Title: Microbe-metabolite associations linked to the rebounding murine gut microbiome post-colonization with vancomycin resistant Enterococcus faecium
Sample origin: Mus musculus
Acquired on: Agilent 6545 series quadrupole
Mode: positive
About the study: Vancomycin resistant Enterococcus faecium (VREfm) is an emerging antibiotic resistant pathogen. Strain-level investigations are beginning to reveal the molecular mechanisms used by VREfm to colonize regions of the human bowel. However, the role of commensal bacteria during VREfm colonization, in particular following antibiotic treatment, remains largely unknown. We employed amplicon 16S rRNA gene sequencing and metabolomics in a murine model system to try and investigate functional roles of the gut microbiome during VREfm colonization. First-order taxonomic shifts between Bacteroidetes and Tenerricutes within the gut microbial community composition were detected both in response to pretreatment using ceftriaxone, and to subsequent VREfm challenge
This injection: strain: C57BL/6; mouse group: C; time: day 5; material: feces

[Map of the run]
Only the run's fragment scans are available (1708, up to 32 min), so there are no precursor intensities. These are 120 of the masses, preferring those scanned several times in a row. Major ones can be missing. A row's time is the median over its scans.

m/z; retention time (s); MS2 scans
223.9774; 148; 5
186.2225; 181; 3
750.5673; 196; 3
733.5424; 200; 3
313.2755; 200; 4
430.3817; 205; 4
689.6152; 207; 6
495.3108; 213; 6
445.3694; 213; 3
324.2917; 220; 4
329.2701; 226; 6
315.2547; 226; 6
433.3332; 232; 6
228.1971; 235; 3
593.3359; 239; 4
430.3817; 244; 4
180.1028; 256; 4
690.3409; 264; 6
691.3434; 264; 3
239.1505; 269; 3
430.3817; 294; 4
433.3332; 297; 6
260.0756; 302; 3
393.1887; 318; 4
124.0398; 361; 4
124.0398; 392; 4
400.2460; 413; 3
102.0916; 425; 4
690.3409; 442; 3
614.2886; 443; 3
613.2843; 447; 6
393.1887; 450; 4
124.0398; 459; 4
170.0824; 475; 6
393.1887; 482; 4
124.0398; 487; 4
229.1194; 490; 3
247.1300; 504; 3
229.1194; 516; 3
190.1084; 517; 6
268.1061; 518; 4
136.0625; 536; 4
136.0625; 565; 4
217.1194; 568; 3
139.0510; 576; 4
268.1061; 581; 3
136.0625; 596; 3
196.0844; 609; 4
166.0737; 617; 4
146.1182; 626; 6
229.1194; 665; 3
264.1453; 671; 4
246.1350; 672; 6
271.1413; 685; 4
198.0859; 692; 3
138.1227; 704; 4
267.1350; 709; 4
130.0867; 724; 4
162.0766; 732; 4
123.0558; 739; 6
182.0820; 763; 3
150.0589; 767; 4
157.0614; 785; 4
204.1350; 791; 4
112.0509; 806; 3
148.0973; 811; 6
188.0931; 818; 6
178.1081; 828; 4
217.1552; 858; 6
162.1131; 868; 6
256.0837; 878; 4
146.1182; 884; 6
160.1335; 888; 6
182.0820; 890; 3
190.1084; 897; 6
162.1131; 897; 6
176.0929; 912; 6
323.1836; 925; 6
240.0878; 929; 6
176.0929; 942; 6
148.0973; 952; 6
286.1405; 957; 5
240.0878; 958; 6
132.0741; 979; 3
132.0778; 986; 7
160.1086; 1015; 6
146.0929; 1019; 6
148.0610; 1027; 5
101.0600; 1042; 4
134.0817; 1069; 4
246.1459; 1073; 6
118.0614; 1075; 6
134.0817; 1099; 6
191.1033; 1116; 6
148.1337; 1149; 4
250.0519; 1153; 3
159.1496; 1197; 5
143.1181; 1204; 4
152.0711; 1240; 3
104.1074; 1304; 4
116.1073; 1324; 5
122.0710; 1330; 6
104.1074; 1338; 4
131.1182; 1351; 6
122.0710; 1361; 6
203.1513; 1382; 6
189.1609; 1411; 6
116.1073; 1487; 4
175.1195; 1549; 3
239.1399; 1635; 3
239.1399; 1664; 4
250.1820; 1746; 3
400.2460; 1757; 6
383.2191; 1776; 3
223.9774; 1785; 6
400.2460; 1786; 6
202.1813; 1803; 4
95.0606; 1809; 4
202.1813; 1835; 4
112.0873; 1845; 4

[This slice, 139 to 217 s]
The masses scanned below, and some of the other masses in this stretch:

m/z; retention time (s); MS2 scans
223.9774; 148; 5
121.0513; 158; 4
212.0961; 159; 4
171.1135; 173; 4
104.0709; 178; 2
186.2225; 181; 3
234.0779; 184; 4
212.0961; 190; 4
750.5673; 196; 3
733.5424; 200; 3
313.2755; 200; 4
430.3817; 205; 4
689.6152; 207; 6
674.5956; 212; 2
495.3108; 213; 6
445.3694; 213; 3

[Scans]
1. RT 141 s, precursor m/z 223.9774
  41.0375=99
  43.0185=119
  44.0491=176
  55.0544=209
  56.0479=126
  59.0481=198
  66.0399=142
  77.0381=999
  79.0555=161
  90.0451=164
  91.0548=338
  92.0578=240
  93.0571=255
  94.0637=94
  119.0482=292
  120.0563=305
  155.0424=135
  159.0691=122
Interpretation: Unknown.

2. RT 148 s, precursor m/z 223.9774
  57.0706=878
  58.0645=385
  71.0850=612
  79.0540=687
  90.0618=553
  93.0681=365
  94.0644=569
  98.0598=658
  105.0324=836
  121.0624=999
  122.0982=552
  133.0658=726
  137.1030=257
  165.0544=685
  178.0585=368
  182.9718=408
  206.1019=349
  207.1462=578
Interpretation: Not annotated.

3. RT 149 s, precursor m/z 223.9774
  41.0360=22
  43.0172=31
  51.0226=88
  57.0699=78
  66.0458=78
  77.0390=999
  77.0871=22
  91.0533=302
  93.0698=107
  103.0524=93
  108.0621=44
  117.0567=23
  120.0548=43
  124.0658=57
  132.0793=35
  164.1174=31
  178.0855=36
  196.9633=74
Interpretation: Unassigned.

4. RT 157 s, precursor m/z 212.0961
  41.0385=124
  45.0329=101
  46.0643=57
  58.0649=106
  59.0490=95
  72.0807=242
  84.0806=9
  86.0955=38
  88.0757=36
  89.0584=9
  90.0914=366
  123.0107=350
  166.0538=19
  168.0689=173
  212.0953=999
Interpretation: Ion formula C7H18NO4S+; adduct and structure open. Confidence 1.00. Likely class: Organic sulfonic acids and derivatives.
Fragment ions: 41.0385 C3H5+ | 45.0329 C2H5O+ loss of C5H13NO3S | 46.0643 C2H8N+ loss of C5H10O4S | 58.0649 C3H8N+ loss of C4H10O4S | 59.0490 C3H7O+ loss of C4H11NO3S | 72.0807 C4H10N+ loss of C3H8O4S | 86.0955 C5H12N+ loss of C2H6O4S | 88.0757 C4H10NO+ loss of C3H8O3S | 90.0914 C4H12NO+ loss of C3H6O3S | 123.0107 C3H7O3S+ loss of C4H11NO | 166.0538 C5H12NO3S+ loss of C2H6O | 168.0689 C5H14NO3S+ loss of C2H4O | 212.0953 C7H18NO4S+ (precursor)

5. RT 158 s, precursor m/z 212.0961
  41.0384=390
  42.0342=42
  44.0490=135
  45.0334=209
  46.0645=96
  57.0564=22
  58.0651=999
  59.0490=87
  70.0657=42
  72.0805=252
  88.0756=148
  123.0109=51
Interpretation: Likely C[N+](C)(CCO)CCCS(=O)(=O)[O-] (C7H18NO4S, [M]+). Confidence 0.81. Likely class: Organic sulfonic acids and derivatives.
Ranked candidates for C7H17NO4S [M]+: C[N+](C)(CCO)CCCS(=O)(=O)[O-]: 0.81 | other: 0.19
Fragment ions: 41.0384 C3H5+ | 42.0342 C2H4N+ | 44.0490 C2H6N+ loss of C5H12O4S | 45.0334 C2H5O+ loss of C5H13NO3S | 46.0645 C2H8N+ loss of C5H10O4S | 58.0651 C3H8N+ dimethyliminium | 59.0490 C3H7O+ loss of C4H11NO3S | 70.0657 C4H8N+ | 72.0805 C4H10N+ loss of C3H8O4S | 88.0756 C4H10NO+ loss of C3H8O3S | 123.0109 C3H7O3S+ loss of C4H11NO

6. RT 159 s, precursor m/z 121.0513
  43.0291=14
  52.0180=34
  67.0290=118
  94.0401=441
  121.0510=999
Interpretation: Likely Purine, c1ncc2nc[nH]c2n1 (C5H4N4, [M+H]+). Confidence 0.86.
Ranked candidates for C5H4N4 [M+H]+: Purine, c1ncc2nc[nH]c2n1: 0.86 | other: 0.14
Fragment ions: 52.0180 C3H2N+ loss of C2H3N3 | 67.0290 C3H3N2+ loss of C2H2N2 | 94.0401 C4H4N3+ loss of HCN | 121.0510 C5H5N4+ (precursor)

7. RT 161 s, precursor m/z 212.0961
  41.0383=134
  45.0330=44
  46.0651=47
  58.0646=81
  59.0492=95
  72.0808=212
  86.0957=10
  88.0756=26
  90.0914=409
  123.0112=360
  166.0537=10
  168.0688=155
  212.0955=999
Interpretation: Ion formula C7H18NO4S+; adduct and structure open. Confidence 1.00. Likely class: Organic sulfonic acids and derivatives.
Fragment ions: 41.0383 C3H5+ | 45.0330 C2H5O+ loss of C5H13NO3S | 46.0651 C2H8N+ loss of C5H10O4S | 58.0646 C3H8N+ loss of C4H10O4S | 59.0492 C3H7O+ loss of C4H11NO3S | 72.0808 C4H10N+ loss of C3H8O4S | 88.0756 C4H10NO+ loss of C3H8O3S | 90.0914 C4H12NO+ loss of C3H6O3S | 123.0112 C3H7O3S+ loss of C4H11NO | 168.0688 C5H14NO3S+ loss of C2H4O | 212.0955 C7H18NO4S+ (precursor)

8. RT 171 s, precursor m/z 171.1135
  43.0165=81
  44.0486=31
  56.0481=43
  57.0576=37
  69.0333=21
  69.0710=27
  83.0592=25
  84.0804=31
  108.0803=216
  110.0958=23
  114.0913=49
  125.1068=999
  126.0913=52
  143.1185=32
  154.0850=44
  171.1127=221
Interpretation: Ion C8H15N2O2+, likely [M+H]+ of C8H14N2O2; structure open. Confidence 0.88. Likely class: Carboxylic acids and derivatives.
Fragment ions: 108.0803 C7H10N+ loss of CH5NO2 | 114.0913 C6H12NO+ loss of C2H3NO | 125.1068 C7H13N2+ loss of CH2O2 | 126.0913 C7H12NO+ loss of CH3NO | 154.0850 C8H12NO2+ loss of NH3 | 171.1127 C8H15N2O2+ (precursor)

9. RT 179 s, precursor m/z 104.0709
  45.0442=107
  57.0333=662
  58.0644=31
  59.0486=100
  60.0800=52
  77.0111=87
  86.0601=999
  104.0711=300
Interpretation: Tentatively 3-aminoisobutanoic acid, CC(CN)C(=O)O or a related isomer (C4H9NO2, [M+H]+). Confidence 0.68.
Ranked candidates for C4H9NO2 [M+H]+: 3-aminoisobutanoic acid, CC(CN)C(=O)O: 0.39 | other: 0.61
Fragment ions: 57.0333 C3H5O+ loss of CH5NO | 59.0486 C3H7O+ loss of CH3NO | 60.0800 C3H10N+ loss of CO2 | 86.0601 C4H8NO+ loss of H2O | 104.0711 C4H10NO2+ (precursor)

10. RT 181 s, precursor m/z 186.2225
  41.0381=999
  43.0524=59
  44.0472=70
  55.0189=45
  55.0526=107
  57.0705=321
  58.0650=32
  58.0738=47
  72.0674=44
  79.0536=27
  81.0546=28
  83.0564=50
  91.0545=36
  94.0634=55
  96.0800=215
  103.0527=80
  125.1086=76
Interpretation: Ion formula C12H28N+; adduct and structure open. This scan alone may not settle the call. Confidence 0.98.
Fragment ions: 41.0381 C3H5+ | 57.0705 C4H9+ loss of C8H19N

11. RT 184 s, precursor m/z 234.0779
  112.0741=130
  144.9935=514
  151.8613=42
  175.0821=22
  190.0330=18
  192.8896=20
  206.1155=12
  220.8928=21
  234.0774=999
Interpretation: Ion C7H17NNaO4S+, likely [M+Na]+ of C7H17NO4S; structure open. Confidence 0.91. Likely class: Organic sulfonic acids and derivatives. This scan alone may not settle the call.
Ranked candidates for C7H17NO4S [M+Na]+: C[N+](C)(CCO)CCCS(=O)(=O)[O-]: 0.46 | other: 0.54
Fragment ions: 144.9935 C3H6NaO3S+ loss of C4H11NO | 234.0774 C7H17NNaO4S+ (precursor)

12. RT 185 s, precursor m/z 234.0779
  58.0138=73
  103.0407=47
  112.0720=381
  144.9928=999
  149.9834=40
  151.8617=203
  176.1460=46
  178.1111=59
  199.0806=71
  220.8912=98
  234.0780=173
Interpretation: Ion C7H17NNaO4S+, likely [M+Na]+ of C7H17NO4S; structure open. Confidence 0.92. Likely class: Organic sulfonic acids and derivatives. This scan alone may not settle the call.
Ranked candidates for C7H17NO4S [M+Na]+: C[N+](C)(CCO)CCCS(=O)(=O)[O-]: 0.44 | other: 0.56
Fragment ions: 144.9928 C3H6NaO3S+ loss of C4H11NO | 149.9834 CH5NNaO4S+ loss of C6H12 | 234.0780 C7H17NNaO4S+ (precursor)

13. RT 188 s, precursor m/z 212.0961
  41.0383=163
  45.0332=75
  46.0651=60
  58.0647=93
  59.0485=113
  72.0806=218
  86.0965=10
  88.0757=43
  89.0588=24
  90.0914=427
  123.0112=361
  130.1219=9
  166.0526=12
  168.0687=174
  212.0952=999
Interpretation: Ion formula C7H18NO4S+; adduct and structure open. Confidence 1.00. Likely class: Organic sulfonic acids and derivatives.
Fragment ions: 41.0383 C3H5+ | 45.0332 C2H5O+ loss of C5H13NO3S | 46.0651 C2H8N+ loss of C5H10O4S | 58.0647 C3H8N+ loss of C4H10O4S | 59.0485 C3H7O+ loss of C4H11NO3S | 72.0806 C4H10N+ loss of C3H8O4S | 88.0757 C4H10NO+ loss of C3H8O3S | 89.0588 C4H9O2+ loss of C3H9NO2S | 90.0914 C4H12NO+ loss of C3H6O3S | 123.0112 C3H7O3S+ loss of C4H11NO | 168.0687 C5H14NO3S+ loss of C2H4O | 212.0952 C7H18NO4S+ (precursor)

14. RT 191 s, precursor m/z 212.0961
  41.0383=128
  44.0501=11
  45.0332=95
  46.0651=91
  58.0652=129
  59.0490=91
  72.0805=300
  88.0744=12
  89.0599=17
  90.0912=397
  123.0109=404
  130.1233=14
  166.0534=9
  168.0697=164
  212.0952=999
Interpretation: Ion formula C7H18NO4S+; adduct and structure open. Confidence 1.00. Likely class: Organic sulfonic acids and derivatives.
Fragment ions: 41.0383 C3H5+ | 45.0332 C2H5O+ loss of C5H13NO3S | 46.0651 C2H8N+ loss of C5H10O4S | 58.0652 C3H8N+ loss of C4H10O4S | 59.0490 C3H7O+ loss of C4H11NO3S | 72.0805 C4H10N+ loss of C3H8O4S | 89.0599 C4H9O2+ loss of C3H9NO2S | 90.0912 C4H12NO+ loss of C3H6O3S | 123.0109 C3H7O3S+ loss of C4H11NO | 212.0952 C7H18NO4S+ (precursor)

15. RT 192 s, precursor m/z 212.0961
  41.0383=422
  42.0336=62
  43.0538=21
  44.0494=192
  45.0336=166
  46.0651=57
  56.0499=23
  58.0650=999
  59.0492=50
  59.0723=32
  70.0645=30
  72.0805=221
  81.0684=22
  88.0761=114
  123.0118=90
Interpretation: Likely C[N+](C)(CCO)CCCS(=O)(=O)[O-] (C7H18NO4S, [M]+). Confidence 0.81. Likely class: Organic sulfonic acids and derivatives.
Ranked candidates for C7H17NO4S [M]+: C[N+](C)(CCO)CCCS(=O)(=O)[O-]: 0.81 | other: 0.19
Fragment ions: 41.0383 C3H5+ | 42.0336 C2H4N+ | 44.0494 C2H6N+ loss of C5H12O4S | 45.0336 C2H5O+ loss of C5H13NO3S | 46.0651 C2H8N+ loss of C5H10O4S | 58.0650 C3H8N+ dimethyliminium | 59.0492 C3H7O+ loss of C4H11NO3S | 72.0805 C4H10N+ loss of C3H8O4S | 88.0761 C4H10NO+ loss of C3H8O3S

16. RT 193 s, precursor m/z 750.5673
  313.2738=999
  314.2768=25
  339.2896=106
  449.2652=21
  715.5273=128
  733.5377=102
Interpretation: Ion formula probably C40H81NO9P+.
Fragment ions: 313.2738 C19H37O3+ | 339.2896 C21H39O3+ | 715.5273 C40H76O8P+ loss of H2O + NH3 | 733.5377 C40H78O9P+ loss of NH3

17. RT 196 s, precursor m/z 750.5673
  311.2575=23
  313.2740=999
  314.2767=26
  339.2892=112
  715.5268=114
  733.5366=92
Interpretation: Ion formula probably C40H81NO9P+.
Fragment ions: 313.2740 C19H37O3+ | 339.2892 C21H39O3+ | 715.5268 C40H76O8P+ loss of H2O + NH3 | 733.5366 C40H78O9P+ loss of NH3

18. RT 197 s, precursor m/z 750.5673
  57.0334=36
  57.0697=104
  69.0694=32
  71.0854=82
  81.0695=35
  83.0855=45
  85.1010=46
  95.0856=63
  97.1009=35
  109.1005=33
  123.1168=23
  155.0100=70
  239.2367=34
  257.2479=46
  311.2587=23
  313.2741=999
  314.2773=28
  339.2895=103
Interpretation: Ion C40H81NO9P+, likely [M+NH4]+ of C40H77O9P; structure open. Confidence 0.79. Likely class: Glycerophospholipids.
Fragment ions: 57.0697 C4H9+ | 71.0854 C5H11+ | 83.0855 C6H11+ | 85.1010 C6H13+ | 95.0856 C7H11+ | 155.0100 C3H8O5P+ | 257.2479 C16H33O2+ | 313.2741 C19H37O3+ | 339.2895 C21H39O3+

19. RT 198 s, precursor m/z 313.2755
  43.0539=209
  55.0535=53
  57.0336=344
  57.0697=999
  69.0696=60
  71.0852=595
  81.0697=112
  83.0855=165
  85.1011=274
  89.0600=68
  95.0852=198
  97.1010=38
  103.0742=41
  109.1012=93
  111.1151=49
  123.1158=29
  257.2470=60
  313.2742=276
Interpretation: Ion formula C19H37O3+; adduct and structure open. Confidence 1.00. Likely class: Glycerolipids. Possibly formed in the source.
Fragment ions: 43.0539 C3H7+ | 55.0535 C4H7+ | 57.0336 C3H5O+ | 57.0697 C4H9+ | 69.0696 C5H9+ | 71.0852 C5H11+ | 81.0697 C6H9+ | 83.0855 C6H11+ | 85.1011 C6H13+ | 95.0852 C7H11+ | 103.0742 C5H11O2+ | 109.1012 C8H13+ | 257.2470 C16H33O2+ loss of C3H4O | 313.2742 C19H37O3+ (precursor)

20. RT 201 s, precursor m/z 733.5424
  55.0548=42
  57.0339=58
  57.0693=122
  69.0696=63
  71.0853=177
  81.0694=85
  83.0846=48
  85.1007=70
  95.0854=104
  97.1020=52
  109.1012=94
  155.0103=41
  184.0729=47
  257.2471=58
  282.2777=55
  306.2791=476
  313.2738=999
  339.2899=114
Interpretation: Elutes with scan 18, and together they fit one molecule, C40H77O9P, as [M+NH4]+ there and [M+H]+ here. From this scan alone: By mass alone: 109.1012 C8H13+, 95.0854 C7H11+, 85.1007 C6H13+, 81.0694 C6H9+, 71.0853 C5H11+, 69.0696 C5H9+, 57.0693 C4H9+, 57.0339 C3H5O+.

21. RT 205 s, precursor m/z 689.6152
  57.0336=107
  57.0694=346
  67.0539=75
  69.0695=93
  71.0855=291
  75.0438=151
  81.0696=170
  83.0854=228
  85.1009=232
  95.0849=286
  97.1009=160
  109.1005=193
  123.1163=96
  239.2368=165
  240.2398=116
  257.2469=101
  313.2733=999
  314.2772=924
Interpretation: By mass alone: 123.1163 C9H15+, 109.1005 C8H13+, 97.1009 C7H13+, 95.0849 C7H11+, 85.1009 C6H13+, 83.0854 C6H11+, 81.0696 C6H9+, 75.0438 C3H7O2+, 71.0855 C5H11+, 69.0695 C5H9+, 67.0539 C5H7+, 57.0694 C4H9+, 57.0336 C3H5O+.

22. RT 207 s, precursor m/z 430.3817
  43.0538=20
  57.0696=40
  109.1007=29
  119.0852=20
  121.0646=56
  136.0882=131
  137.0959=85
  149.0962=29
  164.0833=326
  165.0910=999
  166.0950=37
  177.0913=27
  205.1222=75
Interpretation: By mass alone: 165.0910 C10H13O2+, 137.0959 C9H13O+, 121.0646 C8H9O+.

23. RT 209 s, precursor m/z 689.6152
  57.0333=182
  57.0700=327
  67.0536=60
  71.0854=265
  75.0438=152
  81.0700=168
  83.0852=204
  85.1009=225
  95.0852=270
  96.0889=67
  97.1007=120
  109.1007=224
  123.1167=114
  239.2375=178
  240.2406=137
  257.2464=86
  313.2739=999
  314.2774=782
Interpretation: By mass alone: 123.1167 C9H15+, 109.1007 C8H13+, 97.1007 C7H13+, 95.0852 C7H11+, 85.1009 C6H13+, 83.0852 C6H11+, 81.0700 C6H9+, 75.0438 C3H7O2+, 71.0854 C5H11+, 67.0536 C5H7+, 57.0700 C4H9+, 57.0333 C3H5O+.

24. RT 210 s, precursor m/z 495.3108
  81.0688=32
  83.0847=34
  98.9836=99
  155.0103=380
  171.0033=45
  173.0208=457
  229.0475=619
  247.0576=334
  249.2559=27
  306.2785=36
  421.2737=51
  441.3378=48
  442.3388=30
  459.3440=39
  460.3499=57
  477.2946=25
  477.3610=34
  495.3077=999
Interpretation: Probably LPG O-18:2, C24H47O8P, as [M+H]+. Confidence 0.72.
Fragment ions: 81.0688 C6H9+ | 83.0847 C6H11+ | 98.9836 H4O4P+ | 155.0103 C3H8O5P+ | 173.0208 C3H10O6P+ | 229.0475 C6H14O7P+ | 247.0576 C6H16O8P+ | 495.3077 C24H48O8P+ (precursor)

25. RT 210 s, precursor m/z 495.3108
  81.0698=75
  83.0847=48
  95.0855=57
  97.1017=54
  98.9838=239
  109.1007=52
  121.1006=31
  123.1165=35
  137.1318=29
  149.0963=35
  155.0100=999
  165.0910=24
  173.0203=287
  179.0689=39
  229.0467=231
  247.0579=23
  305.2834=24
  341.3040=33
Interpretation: Ion C24H48O8P+, likely [M+H]+ of C24H47O8P; structure open. Confidence 0.98. Likely class: Glycerophospholipids.
Fragment ions: 81.0698 C6H9+ | 83.0847 C6H11+ | 95.0855 C7H11+ | 97.1017 C7H13+ | 98.9838 H4O4P+ | 109.1007 C8H13+ | 155.0100 C3H8O5P+ | 173.0203 C3H10O6P+ | 229.0467 C6H14O7P+

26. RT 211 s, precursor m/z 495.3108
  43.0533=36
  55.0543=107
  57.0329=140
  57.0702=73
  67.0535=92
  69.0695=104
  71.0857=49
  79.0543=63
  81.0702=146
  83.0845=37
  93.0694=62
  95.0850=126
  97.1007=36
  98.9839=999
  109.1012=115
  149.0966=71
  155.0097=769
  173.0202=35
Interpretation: Ion C24H48O8P+, likely [M+H]+ of C24H47O8P; structure open. Confidence 0.95. Likely class: Glycerophospholipids.
Fragment ions: 55.0543 C4H7+ | 57.0329 C3H5O+ | 57.0702 C4H9+ | 67.0535 C5H7+ | 69.0695 C5H9+ | 71.0857 C5H11+ | 79.0543 C6H7+ | 81.0702 C6H9+ | 93.0694 C7H9+ | 95.0850 C7H11+ | 98.9839 H4O4P+ | 109.1012 C8H13+ | 149.0966 C10H13O+ | 155.0097 C3H8O5P+

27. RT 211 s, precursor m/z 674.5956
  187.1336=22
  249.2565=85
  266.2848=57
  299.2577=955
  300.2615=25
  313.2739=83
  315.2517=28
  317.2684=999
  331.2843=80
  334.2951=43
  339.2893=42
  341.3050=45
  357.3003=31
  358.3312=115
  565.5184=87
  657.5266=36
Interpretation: Ion formula probably C39H80NO7+. This scan alone may not settle the call. Confidence 0.75.
Fragment ions: 249.2565 C18H33+ | 299.2577 C18H35O3+ | 313.2739 C19H37O3+ | 317.2684 C18H37O4+ | 331.2843 C19H39O4+ | 334.2951 C18H40NO4+ | 339.2893 C21H39O3+ | 341.3050 C21H41O3+ | 358.3312 C21H44NO3+ | 565.5184 C36H69O4+

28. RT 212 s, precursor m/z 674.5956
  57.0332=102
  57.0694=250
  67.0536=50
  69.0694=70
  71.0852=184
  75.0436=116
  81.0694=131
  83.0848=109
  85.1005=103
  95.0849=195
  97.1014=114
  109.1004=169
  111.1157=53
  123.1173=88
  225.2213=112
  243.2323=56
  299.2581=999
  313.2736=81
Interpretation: Ion formula probably C39H80NO7+.
Fragment ions: 57.0332 C3H5O+ | 57.0694 C4H9+ | 67.0536 C5H7+ | 69.0694 C5H9+ | 71.0852 C5H11+ | 75.0436 C3H7O2+ | 81.0694 C6H9+ | 83.0848 C6H11+ | 85.1005 C6H13+ | 95.0849 C7H11+ | 97.1014 C7H13+ | 109.1004 C8H13+ | 111.1157 C8H15+ | 123.1173 C9H15+ | 225.2213 C15H29O+ | 243.2323 C15H31O2+ | 299.2581 C18H35O3+ | 313.2736 C19H37O3+

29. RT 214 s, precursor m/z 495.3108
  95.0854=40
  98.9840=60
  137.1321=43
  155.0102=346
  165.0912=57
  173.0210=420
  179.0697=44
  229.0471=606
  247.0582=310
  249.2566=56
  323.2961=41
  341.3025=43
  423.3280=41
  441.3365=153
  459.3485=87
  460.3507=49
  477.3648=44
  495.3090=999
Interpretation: Probably LPG O-18:2, C24H47O8P, as [M+H]+. Confidence 0.71.
Fragment ions: 95.0854 C7H11+ | 98.9840 H4O4P+ | 137.1321 C10H17+ | 155.0102 C3H8O5P+ | 165.0912 C10H13O2+ | 173.0210 C3H10O6P+ | 179.0697 C10H11O3+ | 229.0471 C6H14O7P+ | 247.0582 C6H16O8P+ | 249.2566 C18H33+ | 495.3090 C24H48O8P+ (precursor)

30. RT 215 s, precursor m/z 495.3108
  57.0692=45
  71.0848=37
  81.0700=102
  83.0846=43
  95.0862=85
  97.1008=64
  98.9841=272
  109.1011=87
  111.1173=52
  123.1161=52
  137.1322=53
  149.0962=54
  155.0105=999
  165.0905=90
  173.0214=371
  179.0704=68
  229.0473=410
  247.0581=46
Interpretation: Ion C24H48O8P+, likely [M+H]+ of C24H47O8P; structure open. Confidence 0.96. Likely class: Glycerophospholipids.
Fragment ions: 57.0692 C4H9+ | 81.0700 C6H9+ | 83.0846 C6H11+ | 95.0862 C7H11+ | 97.1008 C7H13+ | 98.9841 H4O4P+ | 109.1011 C8H13+ | 111.1173 C8H15+ | 123.1161 C9H15+ | 137.1322 C10H17+ | 149.0962 C10H13O+ | 155.0105 C3H8O5P+ | 165.0905 C10H13O2+ | 173.0214 C3H10O6P+ | 179.0704 C10H11O3+ | 229.0473 C6H14O7P+ | 247.0581 C6H16O8P+

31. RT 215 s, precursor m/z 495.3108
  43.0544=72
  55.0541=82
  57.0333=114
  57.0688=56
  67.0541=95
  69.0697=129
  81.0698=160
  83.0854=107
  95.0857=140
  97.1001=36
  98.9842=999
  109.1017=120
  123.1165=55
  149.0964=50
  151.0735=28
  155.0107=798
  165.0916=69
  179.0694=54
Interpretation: Ion C24H48O8P+, likely [M+H]+ of C24H47O8P; structure open. Confidence 0.95. Likely class: Glycerophospholipids.
Fragment ions: 43.0544 C3H7+ | 55.0541 C4H7+ | 57.0333 C3H5O+ | 57.0688 C4H9+ | 67.0541 C5H7+ | 69.0697 C5H9+ | 81.0698 C6H9+ | 83.0854 C6H11+ | 95.0857 C7H11+ | 98.9842 H4O4P+ | 109.1017 C8H13+ | 123.1165 C9H15+ | 149.0964 C10H13O+ | 155.0107 C3H8O5P+ | 165.0916 C10H13O2+ | 179.0694 C10H11O3+

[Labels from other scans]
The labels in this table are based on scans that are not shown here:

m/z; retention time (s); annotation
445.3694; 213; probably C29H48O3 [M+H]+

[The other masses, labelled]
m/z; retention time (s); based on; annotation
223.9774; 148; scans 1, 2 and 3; unlabelled
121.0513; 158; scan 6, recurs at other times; likely Purine, C5H4N4 [M+H]+ (perhaps background, or a peak's tail)
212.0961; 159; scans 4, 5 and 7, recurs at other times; likely C[N+](C)(CCO)CCCS(=O)(=O)[O-], C7H18NO4S [M]+, usually a lab contaminant (perhaps background, or a peak's tail)
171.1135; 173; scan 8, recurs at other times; probably C8H14N2O2 [M+H]+ (perhaps background, or a peak's tail)
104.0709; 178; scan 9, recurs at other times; tentatively 3-aminoisobutanoic acid or an isomer, C4H9NO2 [M+H]+ (perhaps background, or a peak's tail)
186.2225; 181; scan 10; probably C12H28N+
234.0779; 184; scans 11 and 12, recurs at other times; probably C7H17NO4S [M+Na]+ (perhaps background, or a peak's tail)
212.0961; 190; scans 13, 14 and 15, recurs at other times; likely C[N+](C)(CCO)CCCS(=O)(=O)[O-], C7H18NO4S [M]+, usually a lab contaminant (perhaps background, or a peak's tail)
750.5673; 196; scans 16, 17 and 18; probably C40H77O9P [M+NH4]+
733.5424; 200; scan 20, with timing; probably [M+H]+ of the molecule that gives 750.5673 (C40H77O9P)
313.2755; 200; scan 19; C19H37O3+
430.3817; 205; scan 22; unlabelled
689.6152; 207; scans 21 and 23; unlabelled
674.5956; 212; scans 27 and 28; tentatively C39H80NO7+
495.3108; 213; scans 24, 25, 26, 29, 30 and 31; likely LPG O-18:2, C24H47O8P [M+H]+

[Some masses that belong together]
- At 196 s, 2 masses probably come from one molecule, C40H77O9P: 750.5673 [M+NH4]+ and 733.5424 [M+H]+.